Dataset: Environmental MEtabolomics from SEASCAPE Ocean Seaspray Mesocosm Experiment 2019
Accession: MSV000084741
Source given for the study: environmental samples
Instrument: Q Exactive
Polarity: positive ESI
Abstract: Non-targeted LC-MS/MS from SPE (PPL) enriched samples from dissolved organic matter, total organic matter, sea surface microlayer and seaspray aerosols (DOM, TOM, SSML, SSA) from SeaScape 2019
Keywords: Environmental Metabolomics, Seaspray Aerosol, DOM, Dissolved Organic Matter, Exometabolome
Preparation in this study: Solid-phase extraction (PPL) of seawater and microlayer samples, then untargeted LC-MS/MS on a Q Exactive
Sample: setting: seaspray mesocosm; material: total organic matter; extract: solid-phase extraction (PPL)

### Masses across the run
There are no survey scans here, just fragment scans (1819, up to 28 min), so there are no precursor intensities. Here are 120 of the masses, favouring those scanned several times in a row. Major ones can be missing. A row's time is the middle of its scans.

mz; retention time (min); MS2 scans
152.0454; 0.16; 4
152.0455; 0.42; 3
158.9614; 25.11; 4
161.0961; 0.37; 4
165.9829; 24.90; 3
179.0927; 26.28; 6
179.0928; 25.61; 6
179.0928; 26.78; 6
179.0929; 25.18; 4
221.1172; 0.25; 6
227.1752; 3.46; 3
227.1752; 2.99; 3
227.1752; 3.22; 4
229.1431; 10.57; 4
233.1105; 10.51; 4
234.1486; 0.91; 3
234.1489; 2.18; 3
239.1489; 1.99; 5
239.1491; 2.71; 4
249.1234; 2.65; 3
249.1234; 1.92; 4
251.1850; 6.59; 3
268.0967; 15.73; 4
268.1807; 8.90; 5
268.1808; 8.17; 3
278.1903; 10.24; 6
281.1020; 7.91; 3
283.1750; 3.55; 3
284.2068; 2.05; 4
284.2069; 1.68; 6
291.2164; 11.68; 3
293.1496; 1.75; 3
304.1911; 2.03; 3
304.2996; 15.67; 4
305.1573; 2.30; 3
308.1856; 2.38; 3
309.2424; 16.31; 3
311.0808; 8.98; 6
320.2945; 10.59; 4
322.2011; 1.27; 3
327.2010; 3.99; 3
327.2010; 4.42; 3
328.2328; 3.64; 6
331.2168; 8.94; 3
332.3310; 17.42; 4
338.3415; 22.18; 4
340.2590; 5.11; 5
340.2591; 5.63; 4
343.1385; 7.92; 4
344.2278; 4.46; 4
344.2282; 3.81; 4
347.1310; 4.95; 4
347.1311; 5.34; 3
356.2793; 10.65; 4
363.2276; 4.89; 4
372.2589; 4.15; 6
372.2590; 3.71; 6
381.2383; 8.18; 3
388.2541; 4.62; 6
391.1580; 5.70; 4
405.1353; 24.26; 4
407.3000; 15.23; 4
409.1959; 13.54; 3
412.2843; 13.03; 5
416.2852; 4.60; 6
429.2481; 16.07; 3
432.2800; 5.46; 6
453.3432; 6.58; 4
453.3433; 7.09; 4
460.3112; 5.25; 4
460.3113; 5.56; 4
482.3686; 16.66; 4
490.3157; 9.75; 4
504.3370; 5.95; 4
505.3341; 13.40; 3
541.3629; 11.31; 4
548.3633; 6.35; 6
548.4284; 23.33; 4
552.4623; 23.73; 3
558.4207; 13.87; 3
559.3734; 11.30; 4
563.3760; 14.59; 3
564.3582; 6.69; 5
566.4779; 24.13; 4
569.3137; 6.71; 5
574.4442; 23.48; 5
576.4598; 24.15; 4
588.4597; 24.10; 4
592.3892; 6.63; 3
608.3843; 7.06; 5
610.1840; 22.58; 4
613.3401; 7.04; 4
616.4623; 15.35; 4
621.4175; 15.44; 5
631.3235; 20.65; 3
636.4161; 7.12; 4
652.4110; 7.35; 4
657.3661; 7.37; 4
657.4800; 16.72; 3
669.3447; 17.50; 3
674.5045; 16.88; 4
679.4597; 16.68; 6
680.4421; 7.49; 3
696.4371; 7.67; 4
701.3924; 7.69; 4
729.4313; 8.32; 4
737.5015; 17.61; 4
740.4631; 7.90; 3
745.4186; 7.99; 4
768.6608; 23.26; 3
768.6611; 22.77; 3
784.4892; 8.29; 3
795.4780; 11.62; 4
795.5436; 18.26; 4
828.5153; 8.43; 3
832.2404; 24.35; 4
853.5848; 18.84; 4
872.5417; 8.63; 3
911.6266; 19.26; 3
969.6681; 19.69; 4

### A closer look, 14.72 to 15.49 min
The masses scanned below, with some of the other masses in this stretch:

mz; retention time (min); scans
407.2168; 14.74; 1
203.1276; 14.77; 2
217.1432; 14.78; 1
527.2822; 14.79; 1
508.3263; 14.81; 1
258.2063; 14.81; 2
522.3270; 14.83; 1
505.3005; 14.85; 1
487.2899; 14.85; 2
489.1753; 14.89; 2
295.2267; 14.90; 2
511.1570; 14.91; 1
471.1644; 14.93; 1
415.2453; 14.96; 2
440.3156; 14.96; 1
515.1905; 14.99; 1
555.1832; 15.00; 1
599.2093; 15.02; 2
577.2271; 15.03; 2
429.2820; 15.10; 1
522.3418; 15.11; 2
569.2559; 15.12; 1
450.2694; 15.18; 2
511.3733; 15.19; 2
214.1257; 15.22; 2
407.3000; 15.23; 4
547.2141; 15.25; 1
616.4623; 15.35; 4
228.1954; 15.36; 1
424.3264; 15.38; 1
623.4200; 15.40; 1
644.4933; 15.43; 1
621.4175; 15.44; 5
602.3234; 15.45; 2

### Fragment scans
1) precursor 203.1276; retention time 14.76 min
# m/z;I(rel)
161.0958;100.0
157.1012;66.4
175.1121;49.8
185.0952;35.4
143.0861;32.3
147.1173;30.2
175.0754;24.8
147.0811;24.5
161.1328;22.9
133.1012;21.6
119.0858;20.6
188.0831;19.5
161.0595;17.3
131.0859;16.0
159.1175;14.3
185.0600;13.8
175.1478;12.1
Best ion formula, uncertain: C10H19O4+. May be an in-source fragment.

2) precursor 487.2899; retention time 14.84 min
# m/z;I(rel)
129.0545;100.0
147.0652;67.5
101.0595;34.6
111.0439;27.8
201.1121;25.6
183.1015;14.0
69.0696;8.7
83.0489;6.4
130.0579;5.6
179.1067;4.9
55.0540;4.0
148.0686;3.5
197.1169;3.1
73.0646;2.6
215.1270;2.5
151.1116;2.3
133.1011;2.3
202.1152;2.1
Formula candidates: C25H43O9+ 0.83. If C25H43O9+: assigned ions: 201.1121 C10H17O4+, 183.1015 C10H15O3+, 179.1067 C11H15O2+, 147.0652 C6H11O4+, 129.0545 C6H9O3+, 111.0439 C6H7O2+, 101.0595 C5H9O2+, 83.0489 C5H7O+, 69.0696 C5H9+, 55.0540 C4H7+. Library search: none.

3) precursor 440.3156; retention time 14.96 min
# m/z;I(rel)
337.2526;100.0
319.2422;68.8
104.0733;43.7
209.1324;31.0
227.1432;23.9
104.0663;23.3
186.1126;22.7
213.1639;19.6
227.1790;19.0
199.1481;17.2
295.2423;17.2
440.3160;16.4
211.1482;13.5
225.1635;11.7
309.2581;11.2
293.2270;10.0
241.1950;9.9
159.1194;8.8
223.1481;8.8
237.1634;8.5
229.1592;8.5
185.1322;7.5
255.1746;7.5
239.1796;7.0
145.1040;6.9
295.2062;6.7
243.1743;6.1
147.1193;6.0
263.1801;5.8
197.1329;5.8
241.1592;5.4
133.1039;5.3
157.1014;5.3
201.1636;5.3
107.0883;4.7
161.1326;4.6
C28H42NO3+; most likely C28H45NO5 as [M+H-2H2O]+. No structure assigned. Estimated probability 0.84. Class: Steroids and steroid derivatives.
Peak formulas, by exact mass:
  157.1014: C12H13+
  161.1326: C12H17+
  185.1322: C14H17+
  186.1126: C9H16NO3+
  197.1329: C15H17+
  199.1481: C15H19+
  201.1636: C15H21+
  209.1324: C16H17+
  211.1482: C16H19+
  213.1639: C16H21+
  223.1481: C17H19+
  225.1635: C17H21+
  227.1432: C16H19O+
  227.1790: C17H23+
  229.1592: C16H21O+
  237.1634: C18H21+
  239.1796: C18H23+
  241.1592: C17H21O+
  241.1950: C18H25+
  243.1743: C17H23O+
  255.1746: C18H23O+
  295.2062: C21H27O+
  295.2423: C22H31+
  309.2581: C23H33+
  319.2422: C24H31+
  337.2526: C24H33O+
  440.3160: precursor

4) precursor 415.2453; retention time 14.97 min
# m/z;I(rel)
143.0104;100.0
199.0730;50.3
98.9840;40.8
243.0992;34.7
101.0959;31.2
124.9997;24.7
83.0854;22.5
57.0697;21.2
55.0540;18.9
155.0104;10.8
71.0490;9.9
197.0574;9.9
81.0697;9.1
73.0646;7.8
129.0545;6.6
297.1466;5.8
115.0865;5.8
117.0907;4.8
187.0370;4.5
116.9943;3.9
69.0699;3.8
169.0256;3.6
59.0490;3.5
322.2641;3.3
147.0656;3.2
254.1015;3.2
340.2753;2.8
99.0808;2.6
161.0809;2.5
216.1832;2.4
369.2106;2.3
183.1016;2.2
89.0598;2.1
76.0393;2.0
C18H40O8P+; most likely C18H39O8P as [M+H]+. No structure assigned. Estimated probability 0.98. Class: Organic phosphoric acids and derivatives.
Peak formulas, by exact mass:
  55.0540: C4H7+
  57.0697: C4H9+
  71.0490: C4H7O+
  73.0646: C4H9O+
  81.0697: C6H9+
  83.0854: C6H11+
  98.9840: H4O4P+
  101.0959: C6H13O+
  117.0907: C6H13O2+
  124.9997: C2H6O4P+
  129.0545: C6H9O3+
  143.0104: C2H8O5P+
  155.0104: C3H8O5P+
  187.0370: C4H12O6P+
  197.0574: C6H14O5P+
  199.0730: C6H16O5P+
  243.0992: C8H20O6P+
  297.1466: C12H26O6P+

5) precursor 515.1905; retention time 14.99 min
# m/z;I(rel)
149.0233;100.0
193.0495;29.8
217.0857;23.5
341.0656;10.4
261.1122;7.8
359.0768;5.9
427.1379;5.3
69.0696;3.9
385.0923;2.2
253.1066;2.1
Best ion formula, uncertain: C27H31O10+. Estimated probability 0.57.
Peak formulas, by exact mass:
  149.0233: C8H5O3+
  193.0495: C10H9O4+
  217.0857: C13H13O3+
  261.1122: C15H17O4+
  341.0656: C18H13O7+
  427.1379: C23H23O8+

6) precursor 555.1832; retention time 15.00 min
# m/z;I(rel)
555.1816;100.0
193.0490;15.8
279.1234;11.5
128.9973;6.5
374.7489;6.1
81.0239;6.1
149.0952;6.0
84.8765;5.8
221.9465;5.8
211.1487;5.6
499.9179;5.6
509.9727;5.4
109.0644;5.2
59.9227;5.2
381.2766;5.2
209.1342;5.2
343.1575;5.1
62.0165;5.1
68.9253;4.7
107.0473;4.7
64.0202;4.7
Best ion formula, uncertain: C27H32NaO11+. This scan alone may not settle the call.

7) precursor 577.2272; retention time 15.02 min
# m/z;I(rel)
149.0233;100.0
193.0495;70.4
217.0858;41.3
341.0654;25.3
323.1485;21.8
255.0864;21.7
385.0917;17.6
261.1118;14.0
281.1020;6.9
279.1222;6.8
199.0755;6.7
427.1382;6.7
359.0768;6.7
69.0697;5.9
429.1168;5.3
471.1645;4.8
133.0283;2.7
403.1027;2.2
C29H37O12+; most likely C29H36O12 as [M+H]+. No structure assigned. Estimated probability 0.74.
Peak formulas, by exact mass:
  69.0697: C5H9+
  149.0233: C8H5O3+
  193.0495: C10H9O4+
  199.0755: C13H11O2+
  217.0858: C13H13O3+
  255.0864: C12H15O6+
  261.1118: C15H17O4+
  279.1222: C15H19O5+
  281.1020: C14H17O6+
  323.1485: C17H23O6+
  341.0654: C18H13O7+
  385.0917: C20H17O8+
  427.1382: C23H23O8+
  429.1168: C22H21O9+
  471.1645: C25H27O9+

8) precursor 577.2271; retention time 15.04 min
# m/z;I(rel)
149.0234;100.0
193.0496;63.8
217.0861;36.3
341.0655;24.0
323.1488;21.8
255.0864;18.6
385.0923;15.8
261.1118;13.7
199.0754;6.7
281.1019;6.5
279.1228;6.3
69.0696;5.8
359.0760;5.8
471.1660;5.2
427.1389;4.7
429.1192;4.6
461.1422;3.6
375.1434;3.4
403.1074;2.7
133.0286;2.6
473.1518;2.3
C29H37O12+; most likely C29H36O12 as [M+H]+. No structure assigned. Estimated probability 0.74.
Peak formulas, by exact mass:
  69.0696: C5H9+
  149.0234: C8H5O3+
  193.0496: C10H9O4+
  199.0754: C13H11O2+
  217.0861: C13H13O3+
  255.0864: C12H15O6+
  261.1118: C15H17O4+
  279.1228: C15H19O5+
  281.1019: C14H17O6+
  323.1488: C17H23O6+
  341.0655: C18H13O7+
  359.0760: C18H15O8+
  385.0923: C20H17O8+
  427.1389: C23H23O8+

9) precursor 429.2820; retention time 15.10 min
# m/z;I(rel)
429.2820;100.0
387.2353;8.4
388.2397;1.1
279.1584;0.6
Best ion formula, uncertain: C21H42NaO7+. Estimated probability 0.57.
Peak formulas, by exact mass:
  387.2353: C18H36NaO7+
  429.2820: precursor

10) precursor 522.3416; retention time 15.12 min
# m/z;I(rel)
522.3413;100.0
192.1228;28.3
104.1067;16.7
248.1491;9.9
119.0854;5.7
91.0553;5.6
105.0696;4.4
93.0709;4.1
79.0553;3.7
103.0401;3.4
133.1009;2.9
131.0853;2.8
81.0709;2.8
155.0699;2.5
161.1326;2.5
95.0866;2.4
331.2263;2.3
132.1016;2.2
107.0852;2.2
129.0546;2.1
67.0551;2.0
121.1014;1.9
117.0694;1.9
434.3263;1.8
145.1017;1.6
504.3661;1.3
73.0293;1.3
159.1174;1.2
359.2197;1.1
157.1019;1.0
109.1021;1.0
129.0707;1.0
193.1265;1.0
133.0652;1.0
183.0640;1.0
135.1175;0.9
C29H48NO7+; most likely C29H47NO7 as [M+H]+. No structure assigned. Estimated probability 0.73.
Peak formulas, by exact mass:
  67.0551: C5H7+
  73.0293: C3H5O2+
  104.1067: C5H14NO+
  105.0696: C8H9+
  107.0852: C8H11+
  117.0694: C9H9+
  119.0854: C9H11+
  121.1014: C9H13+
  129.0546: C6H9O3+
  131.0853: C10H11+
  132.1016: C6H14NO2+
  133.1009: C10H13+
  145.1017: C11H13+
  155.0699: C8H11O3+
  159.1174: C12H15+
  161.1326: C12H17+
  192.1228: C8H18NO4+
  248.1491: C11H22NO5+
  331.2263: C21H31O3+
  434.3263: C26H44NO4+
  522.3413: precursor

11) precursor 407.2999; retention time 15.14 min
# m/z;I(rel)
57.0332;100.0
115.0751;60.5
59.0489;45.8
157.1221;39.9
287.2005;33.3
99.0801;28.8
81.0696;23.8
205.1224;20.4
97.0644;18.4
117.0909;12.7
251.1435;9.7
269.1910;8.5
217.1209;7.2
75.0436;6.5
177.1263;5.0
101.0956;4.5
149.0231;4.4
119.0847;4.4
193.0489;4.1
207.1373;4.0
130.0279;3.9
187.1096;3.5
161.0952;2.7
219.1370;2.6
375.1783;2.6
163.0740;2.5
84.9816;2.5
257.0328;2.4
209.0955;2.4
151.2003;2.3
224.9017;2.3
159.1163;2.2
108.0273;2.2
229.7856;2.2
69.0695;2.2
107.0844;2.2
[M+H]+ of C21H42O7; a weak lead is C=CCOCC(C)OCC(C)OCC(C)OCC(C)OCC(C)OCC(C)O or something close to it. Estimated probability 0.51.
Candidates for C21H42O7 [M+H]+, with the chance of each:
  35% C=CCOCC(C)OCC(C)OCC(C)OCC(C)OCC(C)OCC(C)O
  65% something else
Peak formulas, by exact mass:
  57.0332: C3H5O+
  59.0489: C3H7O+
  75.0436: C3H7O2+
  81.0696: C6H9+
  97.0644: C6H9O+
  99.0801: C6H11O+
  101.0956: C6H13O+
  115.0751: C6H11O2+
  117.0909: C6H13O2+
  119.0847: C9H11+
  157.1221: C9H17O2+
  177.1263: C12H17O+
  205.1224: C13H17O2+
  207.1373: C13H19O2+

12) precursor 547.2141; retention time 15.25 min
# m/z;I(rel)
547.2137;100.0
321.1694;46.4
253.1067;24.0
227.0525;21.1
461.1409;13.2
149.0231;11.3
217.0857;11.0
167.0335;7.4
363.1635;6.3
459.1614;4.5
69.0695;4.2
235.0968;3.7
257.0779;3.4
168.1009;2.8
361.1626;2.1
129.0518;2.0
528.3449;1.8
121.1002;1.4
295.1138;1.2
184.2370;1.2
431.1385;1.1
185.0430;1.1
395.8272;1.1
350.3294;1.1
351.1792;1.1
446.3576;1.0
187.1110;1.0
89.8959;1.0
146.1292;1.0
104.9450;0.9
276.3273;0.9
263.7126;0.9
C26H36NaO11+; most likely C26H36O11 as [M+Na]+. No structure assigned. Estimated probability 0.81.
Peak formulas, by exact mass:
  69.0695: C5H9+
  129.0518: C4H10NaO3+
  149.0231: C8H5O3+
  167.0335: C8H7O4+
  217.0857: C13H13O3+
  227.0525: C8H12NaO6+
  235.0968: C13H15O4+
  253.1067: C13H17O5+
  257.0779: C13H14NaO4+
  321.1694: C18H25O5+
  361.1626: C18H26NaO6+
  363.1635: C16H27O9+
  459.1614: C22H28NaO9+
  461.1409: C21H26NaO10+
  547.2137: precursor

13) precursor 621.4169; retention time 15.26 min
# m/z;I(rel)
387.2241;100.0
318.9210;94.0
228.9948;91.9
Composition C30H62NaO11+; not identified further. Another ion of the same compound would help confirm this.

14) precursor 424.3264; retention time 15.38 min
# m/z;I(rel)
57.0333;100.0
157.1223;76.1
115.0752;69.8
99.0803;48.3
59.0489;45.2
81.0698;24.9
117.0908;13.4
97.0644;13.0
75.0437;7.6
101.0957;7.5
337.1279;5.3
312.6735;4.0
Tentatively C=CCOCC(C)OCC(C)OCC(C)OCC(C)OCC(C)OCC(C)O (C21H42O7, [M+NH4]+). Estimated probability 0.62. Class: Organooxygen compounds.
Candidates for C21H42O7 [M+NH4]+, with the chance of each:
  62% C=CCOCC(C)OCC(C)OCC(C)OCC(C)OCC(C)OCC(C)O
  3% C=CCOC(C)COC(C)COC(C)COC(C)COC(C)COC(C)CO (in silico)
  35% something else
Peak formulas, by exact mass:
  57.0333: C3H5O+
  59.0489: C3H7O+
  75.0437: C3H7O2+
  81.0698: C6H9+
  97.0644: C6H9O+
  99.0803: C6H11O+
  101.0957: C6H13O+
  115.0752: C6H11O2+
  117.0908: C6H13O2+
  157.1223: C9H17O2+

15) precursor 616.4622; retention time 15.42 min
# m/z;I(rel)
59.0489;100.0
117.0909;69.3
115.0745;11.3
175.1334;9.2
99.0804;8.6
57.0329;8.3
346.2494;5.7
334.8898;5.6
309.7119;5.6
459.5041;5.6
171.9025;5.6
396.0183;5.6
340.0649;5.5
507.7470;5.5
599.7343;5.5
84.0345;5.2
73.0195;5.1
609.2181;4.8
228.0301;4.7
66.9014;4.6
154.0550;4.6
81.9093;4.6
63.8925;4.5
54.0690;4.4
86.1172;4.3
Tentatively PPG (10), CC(O)COC(C)COC(C)COC(C)COC(C)COC(C)COC(C)COC(C)COC(C)COC(C)CO (C30H62O11, [M+NH4]+). Estimated probability 0.56. Class: Organooxygen compounds. This scan alone may not settle the call.
Candidates for C30H62O11 [M+NH4]+, with the chance of each:
  56% PPG (10), CC(O)COC(C)COC(C)COC(C)COC(C)COC(C)COC(C)COC(C)COC(C)COC(C)CO
  44% something else
Peak formulas, by exact mass:
  57.0329: C3H5O+
  59.0489: C3H7O+
  99.0804: C6H11O+
  115.0745: C6H11O2+
  117.0909: C6H13O2+
  175.1334: C9H19O3+

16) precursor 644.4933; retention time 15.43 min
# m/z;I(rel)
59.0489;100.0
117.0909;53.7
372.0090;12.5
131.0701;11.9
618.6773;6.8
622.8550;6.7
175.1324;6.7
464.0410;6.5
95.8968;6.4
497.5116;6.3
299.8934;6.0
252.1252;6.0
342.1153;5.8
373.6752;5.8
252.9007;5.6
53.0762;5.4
Tentatively CCOC(C)COC(C)COC(C)COC(C)COC(C)COC(C)COC(C)COC(C)COC(C)COC(C)CO (C32H66O11, [M+NH4]+). This scan alone may not settle the call. Estimated probability 0.58.
Candidates for C32H66O11 [M+NH4]+, with the chance of each:
  58% CCOC(C)COC(C)COC(C)COC(C)COC(C)COC(C)COC(C)COC(C)COC(C)COC(C)CO
  42% something else
Peak formulas, by exact mass:
  59.0489: C3H7O+
  117.0909: C6H13O2+
  131.0701: C6H11O3+
  175.1324: C9H19O3+

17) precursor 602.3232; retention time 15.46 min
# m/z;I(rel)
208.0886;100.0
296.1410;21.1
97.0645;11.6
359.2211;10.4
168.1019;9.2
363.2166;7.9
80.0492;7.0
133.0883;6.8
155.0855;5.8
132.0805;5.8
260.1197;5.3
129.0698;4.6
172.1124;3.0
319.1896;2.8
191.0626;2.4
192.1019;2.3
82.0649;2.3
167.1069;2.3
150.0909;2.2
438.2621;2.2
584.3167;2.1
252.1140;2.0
Fragments with one fitting formula: 168.1019 C9H14NO2+, 155.0855 C12H11+, 132.0805 C9H10N+, 97.0645 C6H9O+, 80.0492 C5H6N+. Formula candidates: C33H49NO7P+ 0.26. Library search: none.

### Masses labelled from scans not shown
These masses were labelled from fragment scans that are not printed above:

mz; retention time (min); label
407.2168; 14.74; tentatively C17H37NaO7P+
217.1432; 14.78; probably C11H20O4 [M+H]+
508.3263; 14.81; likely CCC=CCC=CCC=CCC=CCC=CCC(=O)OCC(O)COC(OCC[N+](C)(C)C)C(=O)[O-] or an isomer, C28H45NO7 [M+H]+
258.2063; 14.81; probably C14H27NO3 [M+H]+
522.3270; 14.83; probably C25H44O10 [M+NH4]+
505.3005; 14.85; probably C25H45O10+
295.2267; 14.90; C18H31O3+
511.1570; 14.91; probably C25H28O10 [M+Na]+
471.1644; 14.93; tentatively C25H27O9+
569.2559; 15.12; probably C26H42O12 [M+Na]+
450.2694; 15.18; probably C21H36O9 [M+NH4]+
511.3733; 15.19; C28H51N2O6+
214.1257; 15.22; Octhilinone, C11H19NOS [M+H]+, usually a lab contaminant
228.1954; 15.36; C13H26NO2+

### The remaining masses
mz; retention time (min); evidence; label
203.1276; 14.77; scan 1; tentatively C10H19O4+
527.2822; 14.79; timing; probably [M+Na]+ of the molecule that gives 522.3270 (C25H44O10)
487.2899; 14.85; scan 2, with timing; probably [M+H-H2O]+ of the molecule that gives 522.3270 (C25H44O10)
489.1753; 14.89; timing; probably [M+H]+ of the molecule that gives 511.1570 (C25H28O10)
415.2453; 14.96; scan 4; probably C18H39O8P [M+H]+
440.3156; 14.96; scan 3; probably C28H45NO5 [M+H-2H2O]+
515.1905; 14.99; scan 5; tentatively C27H31O10+
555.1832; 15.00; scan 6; tentatively C27H32NaO11+
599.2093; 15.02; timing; probably [M+Na]+ of the molecule that gives 577.2271 (C29H36O12)
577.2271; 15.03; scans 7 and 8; probably C29H36O12 [M+H]+
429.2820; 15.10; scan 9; tentatively C21H42NaO7+
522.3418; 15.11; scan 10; probably C29H47NO7 [M+H]+
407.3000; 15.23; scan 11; tentatively C=CCOCC(C)OCC(C)OCC(C)OCC(C)OCC(C)OCC(C)O or an isomer, C21H42O7 [M+H]+, usually a lab contaminant
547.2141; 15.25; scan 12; probably C26H36O11 [M+Na]+
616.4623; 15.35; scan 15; tentatively PPG (10), C30H62O11 [M+NH4]+, usually a lab contaminant
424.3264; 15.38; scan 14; tentatively C=CCOCC(C)OCC(C)OCC(C)OCC(C)OCC(C)OCC(C)O, C21H42O7 [M+NH4]+, usually a lab contaminant
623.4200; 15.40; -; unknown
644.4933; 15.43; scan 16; tentatively CCOC(C)COC(C)COC(C)COC(C)COC(C)COC(C)COC(C)COC(C)COC(C)COC(C)CO, C32H66O11 [M+NH4]+, usually a lab contaminant
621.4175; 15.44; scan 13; probably C30H62NaO11+
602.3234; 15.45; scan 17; unknown

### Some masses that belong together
- At 14.83 min, 3 masses probably come from one molecule, C25H44O10: 522.3270 [M+NH4]+, 527.2822 [M+Na]+ and 487.2899 [M+H-H2O]+.
- At 14.91 min, 2 masses probably come from one molecule, C25H28O10: 511.1570 [M+Na]+ and 489.1753 [M+H]+.
- At 15.03 min, 2 masses probably come from one molecule, C29H36O12: 577.2271 [M+H]+ and 599.2093 [M+Na]+.